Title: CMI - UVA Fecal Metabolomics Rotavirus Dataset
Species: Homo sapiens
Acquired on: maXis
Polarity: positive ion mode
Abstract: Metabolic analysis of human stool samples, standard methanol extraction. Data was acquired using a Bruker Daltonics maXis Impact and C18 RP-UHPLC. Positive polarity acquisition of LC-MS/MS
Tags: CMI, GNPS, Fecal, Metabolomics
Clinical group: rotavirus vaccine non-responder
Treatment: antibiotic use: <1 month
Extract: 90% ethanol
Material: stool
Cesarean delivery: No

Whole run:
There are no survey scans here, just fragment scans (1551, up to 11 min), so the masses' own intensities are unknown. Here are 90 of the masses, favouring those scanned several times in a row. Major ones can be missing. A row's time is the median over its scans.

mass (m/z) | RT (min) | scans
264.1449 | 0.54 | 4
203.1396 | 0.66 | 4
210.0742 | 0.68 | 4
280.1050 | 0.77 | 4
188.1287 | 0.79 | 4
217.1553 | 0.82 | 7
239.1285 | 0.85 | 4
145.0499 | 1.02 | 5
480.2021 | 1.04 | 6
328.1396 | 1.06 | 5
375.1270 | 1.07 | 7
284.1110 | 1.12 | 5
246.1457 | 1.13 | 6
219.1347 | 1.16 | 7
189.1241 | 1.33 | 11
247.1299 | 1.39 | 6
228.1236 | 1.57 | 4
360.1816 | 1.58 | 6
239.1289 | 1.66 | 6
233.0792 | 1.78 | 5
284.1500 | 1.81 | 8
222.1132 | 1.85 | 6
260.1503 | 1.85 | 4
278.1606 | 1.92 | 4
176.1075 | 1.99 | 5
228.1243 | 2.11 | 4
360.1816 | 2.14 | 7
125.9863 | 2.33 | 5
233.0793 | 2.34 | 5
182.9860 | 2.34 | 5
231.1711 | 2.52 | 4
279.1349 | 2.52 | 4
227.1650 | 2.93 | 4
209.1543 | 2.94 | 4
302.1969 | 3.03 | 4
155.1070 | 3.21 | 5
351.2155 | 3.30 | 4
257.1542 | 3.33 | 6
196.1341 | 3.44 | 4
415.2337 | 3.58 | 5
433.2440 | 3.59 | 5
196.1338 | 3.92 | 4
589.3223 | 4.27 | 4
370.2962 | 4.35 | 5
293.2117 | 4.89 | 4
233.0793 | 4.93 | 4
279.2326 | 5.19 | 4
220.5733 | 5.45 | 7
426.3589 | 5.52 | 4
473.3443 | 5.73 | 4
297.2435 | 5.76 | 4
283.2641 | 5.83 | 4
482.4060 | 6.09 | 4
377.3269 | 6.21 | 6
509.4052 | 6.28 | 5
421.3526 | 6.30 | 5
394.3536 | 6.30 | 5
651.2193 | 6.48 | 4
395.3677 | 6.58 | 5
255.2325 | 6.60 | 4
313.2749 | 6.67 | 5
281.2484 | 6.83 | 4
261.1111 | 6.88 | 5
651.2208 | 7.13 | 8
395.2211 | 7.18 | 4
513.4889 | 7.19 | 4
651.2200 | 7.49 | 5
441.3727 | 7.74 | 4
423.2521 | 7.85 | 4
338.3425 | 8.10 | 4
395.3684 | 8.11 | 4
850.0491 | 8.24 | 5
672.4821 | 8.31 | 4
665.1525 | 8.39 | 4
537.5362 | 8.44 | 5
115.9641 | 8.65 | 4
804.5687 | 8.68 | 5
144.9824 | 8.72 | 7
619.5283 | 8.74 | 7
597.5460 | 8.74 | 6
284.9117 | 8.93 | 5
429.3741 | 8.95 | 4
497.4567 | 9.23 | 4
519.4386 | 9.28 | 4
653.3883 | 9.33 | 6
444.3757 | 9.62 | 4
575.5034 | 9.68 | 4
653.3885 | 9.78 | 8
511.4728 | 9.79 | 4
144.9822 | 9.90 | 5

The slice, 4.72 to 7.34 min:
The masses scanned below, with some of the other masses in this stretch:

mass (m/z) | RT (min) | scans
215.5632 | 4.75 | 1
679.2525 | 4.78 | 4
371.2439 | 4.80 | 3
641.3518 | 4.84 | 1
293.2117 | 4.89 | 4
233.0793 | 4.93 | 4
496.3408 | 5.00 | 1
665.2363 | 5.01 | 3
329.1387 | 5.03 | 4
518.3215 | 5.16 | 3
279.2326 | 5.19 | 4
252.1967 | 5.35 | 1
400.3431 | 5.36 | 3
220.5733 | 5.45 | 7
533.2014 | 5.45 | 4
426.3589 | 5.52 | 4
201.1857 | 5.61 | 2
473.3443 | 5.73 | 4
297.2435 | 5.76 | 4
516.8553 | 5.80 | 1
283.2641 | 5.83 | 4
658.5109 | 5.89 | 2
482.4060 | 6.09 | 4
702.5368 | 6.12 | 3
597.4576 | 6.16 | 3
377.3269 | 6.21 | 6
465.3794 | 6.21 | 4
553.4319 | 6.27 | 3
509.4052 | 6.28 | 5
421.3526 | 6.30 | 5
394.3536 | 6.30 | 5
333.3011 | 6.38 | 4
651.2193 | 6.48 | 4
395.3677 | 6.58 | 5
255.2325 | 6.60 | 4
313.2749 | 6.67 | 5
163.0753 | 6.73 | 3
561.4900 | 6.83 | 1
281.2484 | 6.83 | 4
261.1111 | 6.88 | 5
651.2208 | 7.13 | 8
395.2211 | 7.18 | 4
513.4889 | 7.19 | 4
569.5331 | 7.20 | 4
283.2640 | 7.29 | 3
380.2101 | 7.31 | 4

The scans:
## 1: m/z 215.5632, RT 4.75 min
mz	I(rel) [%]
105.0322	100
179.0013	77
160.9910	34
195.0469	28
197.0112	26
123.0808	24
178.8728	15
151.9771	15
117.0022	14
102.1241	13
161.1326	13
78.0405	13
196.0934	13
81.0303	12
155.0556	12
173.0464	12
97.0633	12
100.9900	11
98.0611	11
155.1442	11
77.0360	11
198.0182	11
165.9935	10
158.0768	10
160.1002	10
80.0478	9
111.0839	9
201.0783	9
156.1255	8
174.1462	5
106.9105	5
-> No confident formula. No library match.

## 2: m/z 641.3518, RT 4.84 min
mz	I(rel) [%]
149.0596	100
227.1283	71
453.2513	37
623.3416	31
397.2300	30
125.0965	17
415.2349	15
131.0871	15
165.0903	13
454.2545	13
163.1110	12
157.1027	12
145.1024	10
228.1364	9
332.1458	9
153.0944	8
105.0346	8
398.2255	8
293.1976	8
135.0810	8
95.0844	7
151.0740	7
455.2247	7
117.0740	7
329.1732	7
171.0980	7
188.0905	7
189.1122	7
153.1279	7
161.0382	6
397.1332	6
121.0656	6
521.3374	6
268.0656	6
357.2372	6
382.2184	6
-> Ion C38H46FN4O4+; neutral C38H45FN4O4, RDBE 18; structure open.
Peaks: m/z 623.3416 C38H44FN4O3+ | m/z 455.2247 C28H28FN4O+ | m/z 453.2513 C25H33N4O4+ | m/z 415.2349 C22H31N4O4+ | m/z 397.2300 C24H30FN2O2+ | m/z 397.1332 C25H18FN2O2+ | m/z 382.2184 C24H29FNO2+ | m/z 332.1458 C22H19FNO+ | m/z 228.1364 C7H19FN3O4+ | m/z 189.1122 C9H17O4+ | m/z 165.0903 C10H13O2+ | m/z 163.1110 C11H15O+ | m/z 157.1027 C9H14FO+ | m/z 153.1279 C10H17O+ | m/z 149.0596 C9H9O2+ | m/z 145.1024 C8H14FO+ | m/z 131.0871 C7H12FO+ | m/z 125.0965 C8H13O+ | m/z 105.0346 C4H6FO2+

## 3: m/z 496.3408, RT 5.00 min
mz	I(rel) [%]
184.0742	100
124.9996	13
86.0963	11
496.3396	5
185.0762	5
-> Composition C24H51NO7P+; not identified further. (p = 0.99). Class: Glycerophospholipids.
Peaks: m/z 496.3396 C24H51NO7P+ precursor | m/z 184.0742 C5H15NO4P+ | m/z 124.9996 C2H6O4P+ | m/z 86.0963 C5H12N+

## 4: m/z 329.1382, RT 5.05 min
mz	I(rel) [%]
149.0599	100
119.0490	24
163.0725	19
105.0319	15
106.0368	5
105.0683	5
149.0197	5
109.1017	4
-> C19H21O5+; most likely C19H20O5 as [M+H]+. No structure assigned. (p = 0.91).
Peaks: m/z 149.0599 C9H9O2+ | m/z 119.0490 C8H7O+ | m/z 109.1017 C8H13+

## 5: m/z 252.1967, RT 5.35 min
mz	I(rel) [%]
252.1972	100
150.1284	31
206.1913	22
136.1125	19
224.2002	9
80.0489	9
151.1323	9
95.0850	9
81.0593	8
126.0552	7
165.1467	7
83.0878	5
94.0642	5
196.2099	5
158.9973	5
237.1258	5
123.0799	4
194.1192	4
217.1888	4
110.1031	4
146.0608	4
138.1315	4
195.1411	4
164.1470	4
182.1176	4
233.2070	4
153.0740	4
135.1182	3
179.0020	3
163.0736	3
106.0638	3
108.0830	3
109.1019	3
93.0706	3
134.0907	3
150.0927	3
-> Composition C15H26NO2+; not identified further. (p = 0.98).
Peaks: m/z 252.1972 C15H26NO2+ precursor | m/z 224.2002 C14H26NO+ | m/z 206.1913 C14H24N+ | m/z 182.1176 C10H16NO2+ | m/z 150.1284 C10H16N+ | m/z 136.1125 C9H14N+ | m/z 126.0552 C6H8NO2+ | m/z 123.0799 C8H11O+ | m/z 109.1019 C8H13+ | m/z 95.0850 C7H11+ | m/z 94.0642 C6H8N+ | m/z 93.0706 C7H9+ | m/z 80.0489 C5H6N+

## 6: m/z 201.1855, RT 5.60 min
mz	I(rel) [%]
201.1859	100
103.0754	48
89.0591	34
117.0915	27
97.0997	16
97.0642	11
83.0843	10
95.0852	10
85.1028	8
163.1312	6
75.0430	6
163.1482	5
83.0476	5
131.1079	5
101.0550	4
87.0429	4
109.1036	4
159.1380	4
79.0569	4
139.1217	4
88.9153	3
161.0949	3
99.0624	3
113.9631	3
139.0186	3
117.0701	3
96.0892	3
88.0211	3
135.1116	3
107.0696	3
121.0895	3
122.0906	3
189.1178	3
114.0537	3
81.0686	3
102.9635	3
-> Composition C12H25O2+; not identified further. (p = 1.00). Class: Fatty Acyls.
Peaks: m/z 201.1859 C12H25O2+ precursor | m/z 159.1380 C9H19O2+ | m/z 117.0915 C6H13O2+ | m/z 103.0754 C5H11O2+ | m/z 97.0642 C6H9O+ | m/z 95.0852 C7H11+
Structure candidates for C12H24O2 [M+H]+, most likely first: Dodecanoic acid, CCCCCCCCCCCC(=O)O 26% | Methyl undecanoate, CCCCCCCCCCC(=O)OC 16% | Decyl acetate, CCCCCCCCCCOC(C)=O 5% | other 53%

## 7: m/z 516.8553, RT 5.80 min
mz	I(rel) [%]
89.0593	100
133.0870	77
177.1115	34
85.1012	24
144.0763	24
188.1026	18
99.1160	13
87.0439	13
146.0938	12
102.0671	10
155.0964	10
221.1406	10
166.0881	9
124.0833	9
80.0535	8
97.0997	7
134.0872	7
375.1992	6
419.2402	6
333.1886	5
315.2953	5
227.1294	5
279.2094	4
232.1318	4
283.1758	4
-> Small ions: 144.0763 C5H10N3O2+, 89.0593 C4H9O2+, 87.0439 C4H7O2+, 85.1012 C6H13+. Often a marker: 89.0593 (polyethylene glycol unit); isomers are possible. No confident formula. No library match.

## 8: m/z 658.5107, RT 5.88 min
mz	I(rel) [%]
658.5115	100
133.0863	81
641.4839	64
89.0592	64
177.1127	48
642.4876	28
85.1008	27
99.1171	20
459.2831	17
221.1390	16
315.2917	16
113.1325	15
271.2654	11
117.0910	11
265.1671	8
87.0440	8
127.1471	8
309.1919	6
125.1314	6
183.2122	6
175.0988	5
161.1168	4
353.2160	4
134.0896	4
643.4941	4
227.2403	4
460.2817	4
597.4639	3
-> Composition C33H72NO11+; not identified further. (p = 0.99). Class: Organooxygen compounds.
Peaks: m/z 658.5115 C33H72NO11+ precursor | m/z 641.4839 C33H69O11+ | m/z 353.2160 C16H33O8+ | m/z 315.2917 C22H37N+• | m/z 309.1919 C14H29O7+ | m/z 265.1671 C15H23NO3+• | m/z 221.1390 C10H21O5+ | m/z 177.1127 C8H17O4+ | m/z 161.1168 C8H17O3+ | m/z 133.0863 C6H13O3+ | m/z 117.0910 C6H13O2+ | m/z 113.1325 C8H17+ | m/z 99.1171 C7H15+ | m/z 89.0592 C4H9O2+ | m/z 87.0440 C4H7O2+ | m/z 85.1008 C6H13+

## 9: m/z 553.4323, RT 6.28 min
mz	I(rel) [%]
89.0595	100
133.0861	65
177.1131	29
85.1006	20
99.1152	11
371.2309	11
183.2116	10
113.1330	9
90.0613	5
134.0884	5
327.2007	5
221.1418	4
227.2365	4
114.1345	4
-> C29H61O9+; most likely C29H60O9 as [M+H]+. No structure assigned. (p = 0.92). Class: Organooxygen compounds.
Peaks: m/z 327.2007 C14H31O8+ | m/z 227.2365 C15H31O+ | m/z 183.2116 C13H27+ | m/z 177.1131 C8H17O4+ | m/z 133.0861 C6H13O3+ | m/z 113.1330 C8H17+ | m/z 89.0595 C4H9O2+ | m/z 85.1006 C6H13+
Structure candidates for C29H60O9 [M+H]+, most likely first: CCCCCCCCCCCCCOCCOCCOCCOCCOCCOCCOCCOCCO 36% | CC(C)CCCCCCCCCCOCCOCCOCCOCCOCCOCCOCCOCCO 5% | other 59%

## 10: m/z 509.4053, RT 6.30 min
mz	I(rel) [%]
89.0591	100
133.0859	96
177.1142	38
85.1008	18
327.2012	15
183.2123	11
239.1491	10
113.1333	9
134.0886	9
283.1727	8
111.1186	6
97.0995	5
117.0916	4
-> C27H57O8+; most likely C27H56O8 as [M+H]+. No structure assigned. (p = 0.97). Class: Organooxygen compounds.
Peaks: m/z 327.2012 C14H31O8+ | m/z 239.1491 C10H23O6+ | m/z 117.0916 C6H13O2+ | m/z 113.1333 C8H17+ | m/z 85.1008 C6H13+
Structure candidates for C27H56O8 [M+H]+, most likely first: CCCCCCCCCCCCCOCCOCCOCCOCCOCCOCCOCCO 13% | CC(C)CCCCCCCCCCOCCOCCOCCOCCOCCOCCOCCO 9% | other 78%

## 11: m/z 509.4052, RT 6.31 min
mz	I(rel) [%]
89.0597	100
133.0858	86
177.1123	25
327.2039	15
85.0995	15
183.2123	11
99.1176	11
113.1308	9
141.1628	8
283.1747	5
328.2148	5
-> C27H57O8+; most likely C27H56O8 as [M+H]+. No structure assigned. (p = 0.96). Class: Organooxygen compounds.
Peaks: m/z 283.1747 C12H27O7+ | m/z 99.1176 C7H15+
Structure candidates for C27H56O8 [M+H]+, most likely first: CCCCCCCCCCCCCOCCOCCOCCOCCOCCOCCOCCO 13% | CC(C)CCCCCCCCCCOCCOCCOCCOCCOCCOCCOCCO 9% | other 78%

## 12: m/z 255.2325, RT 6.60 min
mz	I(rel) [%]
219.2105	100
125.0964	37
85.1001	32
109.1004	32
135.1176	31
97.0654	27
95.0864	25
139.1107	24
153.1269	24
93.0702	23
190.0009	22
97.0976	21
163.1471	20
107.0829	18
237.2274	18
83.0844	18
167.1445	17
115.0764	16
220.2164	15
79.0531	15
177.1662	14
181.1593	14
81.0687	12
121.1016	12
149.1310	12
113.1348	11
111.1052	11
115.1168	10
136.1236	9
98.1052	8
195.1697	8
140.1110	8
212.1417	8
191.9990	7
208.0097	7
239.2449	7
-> Composition C16H31O2+; not identified further. (p = 1.00).
Peaks: m/z 219.2105 C16H27+ | m/z 181.1593 C12H21O+ | m/z 153.1269 C10H17O+ | m/z 135.1176 C10H15+ | m/z 125.0964 C8H13O+ | m/z 121.1016 C9H13+ | m/z 109.1004 C8H13+ | m/z 97.0654 C6H9O+ | m/z 95.0864 C7H11+ | m/z 93.0702 C7H9+

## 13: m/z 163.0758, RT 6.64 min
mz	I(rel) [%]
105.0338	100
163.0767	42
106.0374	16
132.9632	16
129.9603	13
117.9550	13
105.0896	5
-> C10H11O2+; most likely C10H10O2 as [M+H]+. No structure assigned. (p = 0.98).
Peaks: m/z 163.0767 C10H11O2+ precursor | m/z 105.0338 C7H5O+
Structure candidates for C10H10O2 [M+H]+, most likely first: Benzoylacetone, CC(=O)CC(=O)c1ccccc1 26% | Allyl benzoate, C=CCOC(=O)c1ccccc1 11% | 1-(7-methoxycyclohepta-1,3,4,6-tetraen-1-yl)ethanone, COC1=CC=C=CC=C1C(C)=O 7% | other 56%

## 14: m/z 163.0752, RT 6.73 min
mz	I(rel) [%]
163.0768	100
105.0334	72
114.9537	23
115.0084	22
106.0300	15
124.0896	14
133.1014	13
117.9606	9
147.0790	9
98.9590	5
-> Composition C10H11O2+; not identified further. A better scan would help confirm this.

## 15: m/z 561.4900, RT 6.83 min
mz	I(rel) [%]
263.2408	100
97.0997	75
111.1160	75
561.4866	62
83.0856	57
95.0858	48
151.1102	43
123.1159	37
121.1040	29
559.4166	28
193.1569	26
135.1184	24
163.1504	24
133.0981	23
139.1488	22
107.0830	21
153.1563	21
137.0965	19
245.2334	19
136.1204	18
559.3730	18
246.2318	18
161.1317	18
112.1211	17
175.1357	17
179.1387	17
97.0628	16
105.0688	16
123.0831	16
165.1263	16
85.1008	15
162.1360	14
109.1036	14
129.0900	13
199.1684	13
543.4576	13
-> Small ions: 139.1488 C10H19+, 137.0965 C9H13O+, 95.0858 C7H11+, 85.1008 C6H13+, 83.0856 C6H11+. No confident formula. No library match.

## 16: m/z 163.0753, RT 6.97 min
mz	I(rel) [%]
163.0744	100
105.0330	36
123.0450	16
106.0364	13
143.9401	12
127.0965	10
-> Composition C10H11O2+; not identified further. May be an in-source fragment. (p = 0.92).
Peaks: m/z 163.0744 C10H11O2+ precursor | m/z 123.0450 C7H7O2+ | m/z 105.0330 C7H5O+

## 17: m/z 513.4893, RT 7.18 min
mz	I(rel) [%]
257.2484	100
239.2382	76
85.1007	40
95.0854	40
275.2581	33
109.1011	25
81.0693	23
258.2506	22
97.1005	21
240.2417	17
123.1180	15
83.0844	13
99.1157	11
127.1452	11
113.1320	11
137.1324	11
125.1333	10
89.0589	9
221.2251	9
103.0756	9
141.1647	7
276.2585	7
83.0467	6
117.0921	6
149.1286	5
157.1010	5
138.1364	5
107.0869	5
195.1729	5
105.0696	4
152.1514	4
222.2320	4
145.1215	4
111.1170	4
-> Composition C32H65O4+; not identified further. (p = 1.00).
Peaks: m/z 275.2581 C16H35O3+ | m/z 257.2484 C16H33O2+ | m/z 145.1215 C8H17O2+ | m/z 141.1647 C10H21+ | m/z 137.1324 C10H17+ | m/z 125.1333 C9H17+ | m/z 113.1320 C8H17+ | m/z 111.1170 C8H15+ | m/z 109.1011 C8H13+ | m/z 105.0696 C8H9+ | m/z 103.0756 C5H11O2+ | m/z 97.1005 C7H13+ | m/z 95.0854 C7H11+ | m/z 85.1007 C6H13+ | m/z 81.0693 C6H9+

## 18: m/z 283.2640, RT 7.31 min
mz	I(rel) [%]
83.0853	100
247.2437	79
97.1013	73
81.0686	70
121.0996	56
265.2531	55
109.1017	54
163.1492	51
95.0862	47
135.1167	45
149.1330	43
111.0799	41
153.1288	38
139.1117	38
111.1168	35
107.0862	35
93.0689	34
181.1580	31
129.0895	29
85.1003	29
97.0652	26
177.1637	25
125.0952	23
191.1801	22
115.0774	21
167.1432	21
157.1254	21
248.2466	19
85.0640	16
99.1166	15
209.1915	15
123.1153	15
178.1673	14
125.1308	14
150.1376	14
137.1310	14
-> Composition C18H35O2+; not identified further. (p = 1.00).
Peaks: m/z 265.2531 C18H33O+ | m/z 181.1580 C12H21O+ | m/z 167.1432 C11H19O+ | m/z 149.1330 C11H17+ | m/z 139.1117 C9H15O+ | m/z 135.1167 C10H15+ | m/z 125.0952 C8H13O+ | m/z 111.1168 C8H15+ | m/z 111.0799 C7H11O+ | m/z 109.1017 C8H13+ | m/z 107.0862 C8H11+ | m/z 99.1166 C7H15+ | m/z 97.1013 C7H13+ | m/z 97.0652 C6H9O+ | m/z 95.0862 C7H11+ | m/z 85.1003 C6H13+ | m/z 85.0640 C5H9O+ | m/z 83.0853 C6H11+

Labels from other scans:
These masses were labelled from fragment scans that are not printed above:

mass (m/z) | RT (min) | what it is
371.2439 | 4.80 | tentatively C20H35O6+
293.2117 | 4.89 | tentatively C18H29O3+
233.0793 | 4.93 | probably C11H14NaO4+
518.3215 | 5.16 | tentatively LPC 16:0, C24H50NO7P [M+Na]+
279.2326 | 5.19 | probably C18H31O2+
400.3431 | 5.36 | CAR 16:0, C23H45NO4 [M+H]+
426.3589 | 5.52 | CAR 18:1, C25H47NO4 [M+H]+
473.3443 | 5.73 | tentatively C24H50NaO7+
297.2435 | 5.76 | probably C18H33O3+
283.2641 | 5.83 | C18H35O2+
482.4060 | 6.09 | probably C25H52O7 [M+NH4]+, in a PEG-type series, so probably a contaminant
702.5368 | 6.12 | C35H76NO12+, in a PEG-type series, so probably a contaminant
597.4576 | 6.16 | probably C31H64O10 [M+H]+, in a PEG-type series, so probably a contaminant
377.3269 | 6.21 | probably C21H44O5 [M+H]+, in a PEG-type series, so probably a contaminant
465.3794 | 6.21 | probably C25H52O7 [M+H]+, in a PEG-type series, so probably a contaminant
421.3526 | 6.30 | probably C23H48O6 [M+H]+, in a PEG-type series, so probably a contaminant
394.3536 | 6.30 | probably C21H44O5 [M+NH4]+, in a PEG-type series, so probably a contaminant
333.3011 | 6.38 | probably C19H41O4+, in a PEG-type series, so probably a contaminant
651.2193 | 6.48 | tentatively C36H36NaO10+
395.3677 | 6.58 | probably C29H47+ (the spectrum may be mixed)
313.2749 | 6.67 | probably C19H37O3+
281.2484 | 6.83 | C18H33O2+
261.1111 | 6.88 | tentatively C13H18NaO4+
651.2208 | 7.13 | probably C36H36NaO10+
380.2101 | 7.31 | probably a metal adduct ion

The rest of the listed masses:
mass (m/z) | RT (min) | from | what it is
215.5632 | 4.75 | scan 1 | unlabelled
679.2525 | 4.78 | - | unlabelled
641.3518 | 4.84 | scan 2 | C38H46FN4O4+
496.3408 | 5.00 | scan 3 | C24H51NO7P+
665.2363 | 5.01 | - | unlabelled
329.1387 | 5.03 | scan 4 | probably C19H20O5 [M+H]+
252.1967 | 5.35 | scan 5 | C15H26NO2+
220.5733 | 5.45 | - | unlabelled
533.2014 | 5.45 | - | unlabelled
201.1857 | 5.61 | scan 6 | C12H25O2+
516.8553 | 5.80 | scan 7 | unlabelled
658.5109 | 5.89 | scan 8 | C33H72NO11+, in a PEG-type series, so probably a contaminant
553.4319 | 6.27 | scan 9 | probably C29H60O9 [M+H]+, in a PEG-type series, so probably a contaminant
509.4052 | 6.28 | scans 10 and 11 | probably C27H56O8 [M+H]+, in a PEG-type series, so probably a contaminant
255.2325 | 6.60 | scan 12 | C16H31O2+
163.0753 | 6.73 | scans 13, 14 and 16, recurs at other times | probably C10H10O2 [M+H]+ (perhaps background, or a peak's tail)
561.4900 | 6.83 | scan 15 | unlabelled
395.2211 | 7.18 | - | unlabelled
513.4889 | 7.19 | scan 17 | C32H65O4+
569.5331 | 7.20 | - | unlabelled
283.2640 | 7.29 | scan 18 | C18H35O2+